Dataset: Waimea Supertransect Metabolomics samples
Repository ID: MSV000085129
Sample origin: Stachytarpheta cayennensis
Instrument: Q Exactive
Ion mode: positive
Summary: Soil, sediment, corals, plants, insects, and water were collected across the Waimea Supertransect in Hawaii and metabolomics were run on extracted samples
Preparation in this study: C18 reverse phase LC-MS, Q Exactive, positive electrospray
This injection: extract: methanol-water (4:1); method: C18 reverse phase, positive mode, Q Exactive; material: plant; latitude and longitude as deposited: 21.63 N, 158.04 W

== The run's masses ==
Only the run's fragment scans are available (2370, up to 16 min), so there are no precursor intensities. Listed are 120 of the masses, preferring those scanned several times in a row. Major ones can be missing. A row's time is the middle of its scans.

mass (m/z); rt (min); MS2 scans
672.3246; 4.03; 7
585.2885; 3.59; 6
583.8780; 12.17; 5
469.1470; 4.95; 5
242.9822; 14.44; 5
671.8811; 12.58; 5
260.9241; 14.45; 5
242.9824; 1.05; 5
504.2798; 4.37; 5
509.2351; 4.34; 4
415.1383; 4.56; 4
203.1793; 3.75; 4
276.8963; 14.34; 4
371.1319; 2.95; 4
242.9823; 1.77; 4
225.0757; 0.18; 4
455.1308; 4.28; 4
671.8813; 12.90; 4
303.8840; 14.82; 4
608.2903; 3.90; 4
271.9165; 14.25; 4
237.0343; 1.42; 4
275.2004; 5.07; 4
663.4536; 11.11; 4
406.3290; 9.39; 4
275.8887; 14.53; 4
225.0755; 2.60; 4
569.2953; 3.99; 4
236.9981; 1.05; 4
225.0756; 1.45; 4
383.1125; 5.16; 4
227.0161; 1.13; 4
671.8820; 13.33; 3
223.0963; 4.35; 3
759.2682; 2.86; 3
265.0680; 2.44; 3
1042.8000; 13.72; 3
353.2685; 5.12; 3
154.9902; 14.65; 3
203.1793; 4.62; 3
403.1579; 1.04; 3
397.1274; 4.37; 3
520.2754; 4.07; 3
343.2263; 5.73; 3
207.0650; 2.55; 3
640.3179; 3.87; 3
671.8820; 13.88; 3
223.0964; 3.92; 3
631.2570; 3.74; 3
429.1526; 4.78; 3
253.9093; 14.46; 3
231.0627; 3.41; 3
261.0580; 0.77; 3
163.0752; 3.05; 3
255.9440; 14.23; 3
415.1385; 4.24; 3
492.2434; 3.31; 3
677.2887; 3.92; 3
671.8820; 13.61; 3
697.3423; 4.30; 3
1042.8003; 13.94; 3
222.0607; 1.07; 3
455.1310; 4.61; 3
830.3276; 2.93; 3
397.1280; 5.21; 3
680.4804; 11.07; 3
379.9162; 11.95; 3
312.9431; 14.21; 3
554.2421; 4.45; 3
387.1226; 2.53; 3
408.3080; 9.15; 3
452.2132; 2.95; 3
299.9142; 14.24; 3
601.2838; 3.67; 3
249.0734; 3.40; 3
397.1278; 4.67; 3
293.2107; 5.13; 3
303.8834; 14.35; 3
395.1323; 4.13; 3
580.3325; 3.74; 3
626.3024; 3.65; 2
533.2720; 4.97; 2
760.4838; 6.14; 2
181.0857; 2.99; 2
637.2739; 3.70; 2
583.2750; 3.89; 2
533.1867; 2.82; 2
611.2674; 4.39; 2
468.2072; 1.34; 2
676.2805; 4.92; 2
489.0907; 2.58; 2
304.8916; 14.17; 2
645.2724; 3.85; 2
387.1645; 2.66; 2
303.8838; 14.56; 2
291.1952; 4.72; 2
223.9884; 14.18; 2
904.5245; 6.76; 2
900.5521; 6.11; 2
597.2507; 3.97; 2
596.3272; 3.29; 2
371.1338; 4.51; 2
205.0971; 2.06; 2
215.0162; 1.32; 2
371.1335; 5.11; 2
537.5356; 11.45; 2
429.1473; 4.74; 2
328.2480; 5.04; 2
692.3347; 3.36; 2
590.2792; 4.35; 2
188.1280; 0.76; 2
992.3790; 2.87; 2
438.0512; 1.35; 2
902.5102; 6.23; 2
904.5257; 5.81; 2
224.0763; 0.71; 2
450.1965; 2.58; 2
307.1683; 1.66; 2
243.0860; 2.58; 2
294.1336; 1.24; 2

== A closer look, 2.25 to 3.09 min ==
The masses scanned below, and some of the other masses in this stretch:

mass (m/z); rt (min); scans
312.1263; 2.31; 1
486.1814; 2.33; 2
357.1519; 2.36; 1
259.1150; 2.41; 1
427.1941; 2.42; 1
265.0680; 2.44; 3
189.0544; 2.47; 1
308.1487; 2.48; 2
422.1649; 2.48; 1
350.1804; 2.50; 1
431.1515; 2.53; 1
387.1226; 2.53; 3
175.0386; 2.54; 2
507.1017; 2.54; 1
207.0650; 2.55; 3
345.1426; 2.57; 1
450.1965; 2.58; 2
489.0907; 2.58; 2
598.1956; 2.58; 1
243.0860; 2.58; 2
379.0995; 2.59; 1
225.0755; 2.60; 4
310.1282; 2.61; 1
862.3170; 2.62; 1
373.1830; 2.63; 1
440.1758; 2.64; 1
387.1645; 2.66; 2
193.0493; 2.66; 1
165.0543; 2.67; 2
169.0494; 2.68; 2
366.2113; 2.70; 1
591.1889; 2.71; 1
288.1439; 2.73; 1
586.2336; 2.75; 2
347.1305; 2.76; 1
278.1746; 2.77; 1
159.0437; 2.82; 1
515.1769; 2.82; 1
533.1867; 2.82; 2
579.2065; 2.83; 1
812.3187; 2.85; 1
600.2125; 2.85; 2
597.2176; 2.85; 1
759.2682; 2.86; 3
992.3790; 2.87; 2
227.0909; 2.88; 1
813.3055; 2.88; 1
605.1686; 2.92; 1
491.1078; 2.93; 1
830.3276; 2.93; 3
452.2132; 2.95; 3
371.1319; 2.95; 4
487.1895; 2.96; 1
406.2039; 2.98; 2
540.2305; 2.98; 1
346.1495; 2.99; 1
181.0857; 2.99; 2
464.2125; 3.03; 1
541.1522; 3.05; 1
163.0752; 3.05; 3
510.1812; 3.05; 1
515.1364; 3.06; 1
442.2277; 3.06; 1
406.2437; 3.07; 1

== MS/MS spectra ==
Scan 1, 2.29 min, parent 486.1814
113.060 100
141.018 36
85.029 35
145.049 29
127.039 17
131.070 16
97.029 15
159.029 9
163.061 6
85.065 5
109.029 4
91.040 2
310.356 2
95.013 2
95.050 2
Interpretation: Ion C18H32NO14+, likely [M+NH4]+ of C18H28O14; structure open.
Peak assignments:
m/z 163.061 C6H11O5+
m/z 159.029 C6H7O5+
m/z 145.049 C6H9O4+
m/z 141.018 C6H5O4+
m/z 131.070 C6H11O3+
m/z 127.039 C6H7O3+
m/z 113.060 C6H9O2+
m/z 97.029 C5H5O2+
m/z 85.065 C5H9O+
m/z 85.029 C4H5O2+

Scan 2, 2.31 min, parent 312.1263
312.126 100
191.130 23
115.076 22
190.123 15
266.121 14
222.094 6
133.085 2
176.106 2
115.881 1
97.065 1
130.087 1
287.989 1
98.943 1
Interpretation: Formula only (level 4): C15H21NO4S, [M+H]+.
Peak assignments:
m/z 312.126 precursor
m/z 266.121 C14H20NO2S+
m/z 222.094 C12H16NOS+
m/z 191.130 C12H17NO+•
m/z 190.123 C12H16NO+
m/z 115.076 C6H11O2+
m/z 97.065 C6H9O+

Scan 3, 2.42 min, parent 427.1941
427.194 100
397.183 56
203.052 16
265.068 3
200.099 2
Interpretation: Ion C19H32NaO9+, likely [M+Na]+ of C19H32O9; structure open.
Peak assignments:
m/z 427.194 precursor
m/z 397.183 C18H30NaO8+
m/z 265.068 C11H14NaO6+
m/z 203.052 C6H12NaO6+

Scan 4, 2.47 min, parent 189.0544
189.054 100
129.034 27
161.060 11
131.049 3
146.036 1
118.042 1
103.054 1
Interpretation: Ion formula C11H9O3+; adduct and structure open.
Peak assignments:
m/z 189.054 precursor
m/z 161.060 C10H9O2+
m/z 131.049 C9H7O+
m/z 129.034 C9H5O+

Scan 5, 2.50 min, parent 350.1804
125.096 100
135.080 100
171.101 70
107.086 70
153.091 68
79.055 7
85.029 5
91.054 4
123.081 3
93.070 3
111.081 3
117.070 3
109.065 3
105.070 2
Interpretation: Ion C15H28NO8+, likely [M+NH4]+ of C15H24O8; structure open.
Candidates for C15H24O8 [M+NH4]+, with the chance of each:
CC1(O)CCC2=CCOC(OC3OC(CO)C(O)C(O)C3O)C21 0.13
CC1=COC(OC2OC(CO)C(O)C(O)C2O)C2C(O)CCC12 0.03
other 0.84
Peak assignments:
m/z 171.101 C9H15O3+
m/z 153.091 C9H13O2+
m/z 135.080 C9H11O+
m/z 125.096 C8H13O+
m/z 107.086 C8H11+
m/z 85.029 C4H5O2+
m/z 79.055 C6H7+

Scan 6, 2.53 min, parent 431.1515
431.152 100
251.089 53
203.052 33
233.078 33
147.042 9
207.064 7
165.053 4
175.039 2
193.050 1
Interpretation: Ion C17H28NaO11+, likely [M+Na]+ of C17H28O11; structure open. Class: Prenol lipids.
Peak assignments:
m/z 431.152 precursor
m/z 251.089 C11H16NaO5+
m/z 233.078 C11H14NaO4+
m/z 207.064 C11H11O4+
m/z 203.052 C6H12NaO6+
m/z 165.053 C7H10NaO3+
m/z 147.042 C7H8NaO2+

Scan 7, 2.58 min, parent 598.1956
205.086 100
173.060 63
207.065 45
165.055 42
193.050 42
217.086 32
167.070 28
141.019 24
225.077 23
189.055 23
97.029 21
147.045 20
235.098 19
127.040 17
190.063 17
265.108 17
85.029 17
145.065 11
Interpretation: No confident match or formula.

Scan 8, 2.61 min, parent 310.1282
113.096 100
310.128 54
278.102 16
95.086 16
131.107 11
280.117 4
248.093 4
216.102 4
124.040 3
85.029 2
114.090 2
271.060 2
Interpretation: Ion formula C15H20NO6+; adduct and structure open. A better scan would help confirm this.
Peak assignments:
m/z 310.128 precursor
m/z 280.117 C14H18NO5+
m/z 278.102 C14H16NO5+
m/z 131.107 C7H15O2+
m/z 113.096 C7H13O+
m/z 95.086 C7H11+

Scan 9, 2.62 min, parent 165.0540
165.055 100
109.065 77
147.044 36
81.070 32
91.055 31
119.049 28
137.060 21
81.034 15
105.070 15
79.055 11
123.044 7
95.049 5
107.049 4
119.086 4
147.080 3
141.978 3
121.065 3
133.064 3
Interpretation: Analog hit: 4-hydroxy-3-methylbenzoic acid | Cc1cc(C(=O)O)ccc1O | [M+H]+ | delta +12.0000 | +C. (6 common, 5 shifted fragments) Ion C9H9O3+, neutral C9H8O3. The formula is firmer than the structure.
Peak assignments:
m/z 165.055 precursor
m/z 147.044 C9H7O2+
m/z 137.060 C8H9O2+
m/z 123.044 C7H7O2+
m/z 121.065 C8H9O+
m/z 119.049 C8H7O+
m/z 109.065 C7H9O+
m/z 107.049 C7H7O+
m/z 95.049 C6H7O+
m/z 91.055 C7H7+
m/z 81.070 C6H9+
m/z 79.055 C6H7+

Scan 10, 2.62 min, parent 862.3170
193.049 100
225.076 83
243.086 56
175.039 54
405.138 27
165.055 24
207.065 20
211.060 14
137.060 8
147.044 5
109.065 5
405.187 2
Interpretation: Ion C34H56NO24+, likely [2M+NH4]+ of C17H26O12; structure open. This ion alone may not settle the call.
Peak assignments:
m/z 405.138 C17H25O11+
m/z 243.086 C11H15O6+
m/z 225.076 C11H13O5+
m/z 211.060 C10H11O5+
m/z 207.065 C11H11O4+
m/z 193.049 C10H9O4+
m/z 175.039 C10H7O3+
m/z 165.055 C9H9O3+
m/z 147.044 C9H7O2+
m/z 137.060 C8H9O2+
m/z 109.065 C7H9O+

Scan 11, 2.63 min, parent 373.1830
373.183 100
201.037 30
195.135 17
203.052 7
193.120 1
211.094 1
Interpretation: Ion C16H30NaO8+, likely [M+Na]+ of C16H30O8; structure open. Class: Fatty Acyls.
Peak assignments:
m/z 373.183 precursor
m/z 203.052 C6H12NaO6+
m/z 201.037 C6H10NaO6+
m/z 195.135 C10H20NaO2+
m/z 193.120 C10H18NaO2+

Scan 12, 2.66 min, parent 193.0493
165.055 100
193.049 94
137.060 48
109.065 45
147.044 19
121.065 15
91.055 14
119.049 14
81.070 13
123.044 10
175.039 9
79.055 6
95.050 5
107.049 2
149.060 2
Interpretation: Level 3: related to the [M+H]+ ion of 4,6,8-trihydroxy-3-methyl-3,4-dihydroisochromen-1-one, CC1OC(=O)c2c(O)cc(O)cc2C1O, with -H2O (-18.0106 Da). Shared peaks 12, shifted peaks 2. That gives C10H9O4+. Probably water lost: an anhydro form, or an in-source dehydration ion of the same compound; the site is not known. Treat the relationship as a lead only.
Peak assignments:
m/z 193.049 precursor
m/z 175.039 C10H7O3+
m/z 165.055 C9H9O3+
m/z 147.044 C9H7O2+
m/z 137.060 C8H9O2+
m/z 123.044 C7H7O2+
m/z 119.049 C8H7O+
m/z 109.065 C7H9O+
m/z 95.050 C6H7O+
m/z 91.055 C7H7+
m/z 79.055 C6H7+

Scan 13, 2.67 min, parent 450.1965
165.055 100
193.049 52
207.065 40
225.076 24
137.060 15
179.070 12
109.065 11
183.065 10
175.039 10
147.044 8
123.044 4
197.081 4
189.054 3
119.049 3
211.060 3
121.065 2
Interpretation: Ion C19H32NO11+, likely [M+NH4]+ of C19H28O11; structure open.
Candidates for C19H28O11 [M+NH4]+, with the chance of each:
CCOC1C=C(CO)C2C(OC3OC(CO)C(O)C(O)C3O)OC=C(C(=O)OC)C12 0.16
CCOC1C=C(C)C2C(OC3OC(CO)C(O)C(O)C3O)OC=C(C(=O)OC)C12O 0.11
CCOC1C2C(C(=O)OC)=COC(OC3OC(CO)C(O)C(O)C3O)C2C2(C)OC12 (in silico) 0.06
CC=C1C(OC2OC(CO)C(O)C(O)C2O)OC=C(C(=O)OC)C1CC(=O)OCC 0.06
other 0.61
Peak assignments:
m/z 225.076 C11H13O5+
m/z 207.065 C11H11O4+
m/z 197.081 C10H13O4+
m/z 193.049 C10H9O4+
m/z 183.065 C9H11O4+
m/z 179.070 C10H11O3+
m/z 175.039 C10H7O3+
m/z 165.055 C9H9O3+
m/z 147.044 C9H7O2+
m/z 137.060 C8H9O2+
m/z 123.044 C7H7O2+
m/z 109.065 C7H9O+

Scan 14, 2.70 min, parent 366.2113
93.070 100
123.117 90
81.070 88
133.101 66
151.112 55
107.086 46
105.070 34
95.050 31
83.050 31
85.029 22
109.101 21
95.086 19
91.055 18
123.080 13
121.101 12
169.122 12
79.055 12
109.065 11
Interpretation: Ion C16H32NO8+, likely [M+NH4]+ of C16H28O8; structure open.
Peak assignments:
m/z 169.122 C10H17O2+
m/z 151.112 C10H15O+
m/z 133.101 C10H13+
m/z 123.117 C9H15+
m/z 123.080 C8H11O+
m/z 121.101 C9H13+
m/z 109.101 C8H13+
m/z 109.065 C7H9O+
m/z 107.086 C8H11+
m/z 105.070 C8H9+
m/z 95.086 C7H11+
m/z 95.050 C6H7O+
m/z 93.070 C7H9+
m/z 91.055 C7H7+
m/z 85.029 C4H5O2+
m/z 83.050 C5H7O+
m/z 81.070 C6H9+
m/z 79.055 C6H7+

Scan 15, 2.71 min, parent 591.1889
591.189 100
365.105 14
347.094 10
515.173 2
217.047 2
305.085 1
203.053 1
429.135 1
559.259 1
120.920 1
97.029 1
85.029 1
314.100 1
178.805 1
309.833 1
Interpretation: Ion C23H36NaO16+, likely [M+Na]+ of C23H36O16; structure open.
Peak assignments:
m/z 591.189 precursor
m/z 515.173 C21H32NaO13+
m/z 365.105 C12H22NaO11+
m/z 347.094 C12H20NaO10+
m/z 305.085 C10H18NaO9+
m/z 217.047 C10H10NaO4+
m/z 203.053 C6H12NaO6+
m/z 97.029 C5H5O2+
m/z 85.029 C4H5O2+

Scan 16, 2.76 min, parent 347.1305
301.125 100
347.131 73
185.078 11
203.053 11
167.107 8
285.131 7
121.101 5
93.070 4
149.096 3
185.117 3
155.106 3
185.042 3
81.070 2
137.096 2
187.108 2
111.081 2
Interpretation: Ion C13H24NaO9+, likely [M+Na]+ of C13H24O9; structure open.
Candidates for C13H24O9 [M+Na]+, with the chance of each:
O=C(O)C(O)CCCCCOC1OC(CO)C(O)C(O)C1O (in silico) 0.11
other 0.89
Peak assignments:
m/z 347.131 precursor
m/z 301.125 C12H22NaO7+
m/z 285.131 C12H22NaO6+
m/z 203.053 C6H12NaO6+
m/z 185.078 C7H14NaO4+
m/z 167.107 C10H15O2+
m/z 121.101 C9H13+

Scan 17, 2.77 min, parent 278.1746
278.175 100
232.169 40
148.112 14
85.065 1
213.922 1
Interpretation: Ion formula C16H24NO3+; adduct and structure open.
Peak assignments:
m/z 278.175 precursor
m/z 232.169 C15H22NO+
m/z 148.112 C10H14N+

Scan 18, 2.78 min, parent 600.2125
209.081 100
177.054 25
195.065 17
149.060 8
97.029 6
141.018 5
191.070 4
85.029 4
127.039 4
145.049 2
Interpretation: Ion C23H38NO17+, likely [M+NH4]+ of C23H34O17; structure open. Class: Prenol lipids.
Peak assignments:
m/z 209.081 C11H13O4+
m/z 195.065 C10H11O4+
m/z 191.070 C11H11O3+
m/z 177.054 C10H9O3+
m/z 149.060 C9H9O2+
m/z 141.018 C6H5O4+
m/z 97.029 C5H5O2+
m/z 85.029 C4H5O2+

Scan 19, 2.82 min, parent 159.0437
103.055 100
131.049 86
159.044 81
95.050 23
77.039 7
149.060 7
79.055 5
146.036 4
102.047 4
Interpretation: Ion formula C10H7O2+; adduct and structure open.
Peak assignments:
m/z 159.044 precursor
m/z 131.049 C9H7O+
m/z 103.055 C8H7+
m/z 77.039 C6H5+

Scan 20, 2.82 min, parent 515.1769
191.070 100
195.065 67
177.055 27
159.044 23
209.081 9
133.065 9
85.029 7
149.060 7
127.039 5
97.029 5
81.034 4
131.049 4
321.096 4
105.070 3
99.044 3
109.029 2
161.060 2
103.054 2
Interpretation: Ion formula C23H31O13+; adduct and structure open.
Peak assignments:
m/z 209.081 C11H13O4+
m/z 195.065 C10H11O4+
m/z 191.070 C11H11O3+
m/z 177.055 C10H9O3+
m/z 159.044 C10H7O2+
m/z 149.060 C9H9O2+
m/z 133.065 C9H9O+
m/z 127.039 C6H7O3+
m/z 97.029 C5H5O2+
m/z 85.029 C4H5O2+
m/z 81.034 C5H5O+

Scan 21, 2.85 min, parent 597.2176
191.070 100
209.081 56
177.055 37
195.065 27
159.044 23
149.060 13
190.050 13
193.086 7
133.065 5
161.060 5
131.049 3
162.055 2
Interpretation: Ion formula C28H37O14+; adduct and structure open.
Peak assignments:
m/z 209.081 C11H13O4+
m/z 195.065 C10H11O4+
m/z 193.086 C11H13O3+
m/z 191.070 C11H11O3+
m/z 177.055 C10H9O3+
m/z 161.060 C10H9O2+
m/z 159.044 C10H7O2+
m/z 149.060 C9H9O2+
m/z 133.065 C9H9O+

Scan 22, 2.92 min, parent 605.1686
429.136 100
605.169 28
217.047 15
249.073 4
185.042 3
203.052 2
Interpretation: Elutes with scan 18, and the two masses fit one molecule, C23H34O17, as [M+NH4]+ there and [M+Na]+ here. So this ion is probably C23H34NaO17+.
Peak assignments:
m/z 605.169 precursor
m/z 429.136 C17H26NaO11+
m/z 249.073 C11H14NaO5+
m/z 217.047 C10H10NaO4+

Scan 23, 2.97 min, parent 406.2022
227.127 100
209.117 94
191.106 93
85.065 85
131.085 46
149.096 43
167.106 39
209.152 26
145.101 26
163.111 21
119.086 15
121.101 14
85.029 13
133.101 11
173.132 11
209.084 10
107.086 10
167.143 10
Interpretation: The ion is best explained as C22H29FNO5+.
Peak assignments:
m/z 227.127 C12H19O4+
m/z 209.117 C12H17O3+
m/z 191.106 C12H15O2+
m/z 173.132 C13H17+
m/z 167.143 C11H19O+
m/z 167.106 C10H15O2+
m/z 163.111 C11H15O+
m/z 149.096 C10H13O+
m/z 145.101 C11H13+
m/z 133.101 C10H13+
m/z 131.085 C10H11+
m/z 121.101 C9H13+
m/z 119.086 C9H11+
m/z 107.086 C8H11+
m/z 85.065 C5H9O+
m/z 85.029 C4H5O2+

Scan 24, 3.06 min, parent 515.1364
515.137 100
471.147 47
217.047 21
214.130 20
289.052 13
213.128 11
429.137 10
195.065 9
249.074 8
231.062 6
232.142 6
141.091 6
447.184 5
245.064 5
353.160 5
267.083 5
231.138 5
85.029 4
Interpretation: Ion C20H28NaO14+, likely [M+Na]+ of C20H28O14; structure open.
Candidates for C20H28O14 [M+Na]+, with the chance of each:
COC(=O)C1=COC(OC2OC(COC(=O)CC(=O)O)C(O)C(O)C2O)C2C1C(O)CC2(C)O (in silico) 0.12
other 0.88
Peak assignments:
m/z 515.137 precursor
m/z 471.147 C19H28NaO12+
m/z 429.137 C17H26NaO11+
m/z 353.160 C18H25O7+
m/z 267.083 C11H16NaO6+
m/z 249.074 C11H14NaO5+
m/z 245.064 C8H14NaO7+
m/z 231.138 C15H19O2+
m/z 231.062 C11H12NaO4+
m/z 217.047 C10H10NaO4+
m/z 213.128 C15H17O+
m/z 195.065 C10H11O4+
m/z 141.091 C8H13O2+
m/z 85.029 C4H5O2+

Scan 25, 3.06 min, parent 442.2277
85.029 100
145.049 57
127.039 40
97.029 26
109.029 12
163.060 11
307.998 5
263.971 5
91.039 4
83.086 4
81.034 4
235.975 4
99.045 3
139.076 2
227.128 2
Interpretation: Ion C18H36NO11+, likely [M+NH4]+ of C18H32O11; structure open. Class: Fatty Acyls.
Peak assignments:
m/z 163.060 C6H11O5+
m/z 145.049 C6H9O4+
m/z 127.039 C6H7O3+
m/z 109.029 C6H5O2+
m/z 97.029 C5H5O2+
m/z 91.039 C3H7O3+
m/z 85.029 C4H5O2+
m/z 83.086 C6H11+

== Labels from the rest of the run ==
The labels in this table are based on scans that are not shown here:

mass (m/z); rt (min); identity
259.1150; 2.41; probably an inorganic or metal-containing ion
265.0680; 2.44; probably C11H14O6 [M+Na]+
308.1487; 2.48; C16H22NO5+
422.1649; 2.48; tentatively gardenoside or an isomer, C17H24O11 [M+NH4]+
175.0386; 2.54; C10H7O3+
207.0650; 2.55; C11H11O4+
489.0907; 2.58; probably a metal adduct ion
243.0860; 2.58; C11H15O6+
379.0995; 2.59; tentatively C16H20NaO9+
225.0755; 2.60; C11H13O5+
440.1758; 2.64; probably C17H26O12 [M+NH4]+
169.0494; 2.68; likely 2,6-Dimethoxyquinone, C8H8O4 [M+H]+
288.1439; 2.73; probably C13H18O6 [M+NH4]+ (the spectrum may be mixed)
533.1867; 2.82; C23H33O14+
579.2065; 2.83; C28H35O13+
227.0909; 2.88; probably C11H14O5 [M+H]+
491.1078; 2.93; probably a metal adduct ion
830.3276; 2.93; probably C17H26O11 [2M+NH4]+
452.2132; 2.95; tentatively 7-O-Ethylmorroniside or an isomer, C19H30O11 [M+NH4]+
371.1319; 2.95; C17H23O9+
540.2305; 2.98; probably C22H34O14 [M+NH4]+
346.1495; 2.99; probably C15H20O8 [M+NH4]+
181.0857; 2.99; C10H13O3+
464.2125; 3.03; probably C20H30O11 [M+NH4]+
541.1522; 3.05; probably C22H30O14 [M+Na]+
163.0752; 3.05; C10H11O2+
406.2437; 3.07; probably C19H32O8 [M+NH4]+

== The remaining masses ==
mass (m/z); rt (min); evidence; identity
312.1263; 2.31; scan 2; probably C15H21NO4S [M+H]+
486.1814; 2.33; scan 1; probably C18H28O14 [M+NH4]+
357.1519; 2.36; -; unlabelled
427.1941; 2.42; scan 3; probably C19H32O9 [M+Na]+
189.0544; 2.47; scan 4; C11H9O3+
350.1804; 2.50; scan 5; probably C15H24O8 [M+NH4]+
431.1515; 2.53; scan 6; probably C17H28O11 [M+Na]+
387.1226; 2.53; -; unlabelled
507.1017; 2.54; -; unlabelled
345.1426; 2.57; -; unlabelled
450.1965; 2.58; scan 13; probably C19H28O11 [M+NH4]+
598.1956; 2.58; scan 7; unlabelled
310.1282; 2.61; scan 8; probably C15H20NO6+
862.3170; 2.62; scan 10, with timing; probably [2M+NH4]+ of the molecule that gives 440.1758 (C17H26O12)
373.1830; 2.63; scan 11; probably C16H30O8 [M+Na]+
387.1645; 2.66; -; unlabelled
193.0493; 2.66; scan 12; C10H9O4+
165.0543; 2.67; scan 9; probably C9H8O3 [M+H]+
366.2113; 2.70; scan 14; probably C16H28O8 [M+NH4]+
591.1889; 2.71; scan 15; probably C23H36O16 [M+Na]+
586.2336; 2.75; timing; probably [M+NH4]+ of the molecule that gives 591.1889 (C23H36O16)
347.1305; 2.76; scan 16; probably C13H24O9 [M+Na]+
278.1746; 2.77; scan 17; C16H24NO3+
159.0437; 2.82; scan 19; C10H7O2+
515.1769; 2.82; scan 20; C23H31O13+
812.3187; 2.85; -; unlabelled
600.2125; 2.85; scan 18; probably C23H34O17 [M+NH4]+
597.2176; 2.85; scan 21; C28H37O14+
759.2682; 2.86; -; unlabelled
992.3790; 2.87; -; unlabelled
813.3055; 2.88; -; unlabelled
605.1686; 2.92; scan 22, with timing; probably [M+Na]+ of the molecule that gives 600.2125 (C23H34O17)
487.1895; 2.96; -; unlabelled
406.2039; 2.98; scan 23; C22H29FNO5+
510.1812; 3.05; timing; probably [M+NH4]+ of the molecule that gives 515.1364 (C20H28O14)
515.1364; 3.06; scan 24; probably C20H28O14 [M+Na]+
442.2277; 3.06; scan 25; probably C18H32O11 [M+NH4]+

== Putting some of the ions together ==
- At 2.64 min, 2 masses probably come from one molecule, C17H26O12: 440.1758 [M+NH4]+ and 862.3170 [2M+NH4]+.
- At 2.71 min, 2 masses probably come from one molecule, C23H36O16: 591.1889 [M+Na]+ and 586.2336 [M+NH4]+.
- At 2.85 min, 2 masses probably come from one molecule, C23H34O17: 600.2125 [M+NH4]+ and 605.1686 [M+Na]+.
- At 3.06 min, 2 masses probably come from one molecule, C20H28O14: 515.1364 [M+Na]+ and 510.1812 [M+NH4]+.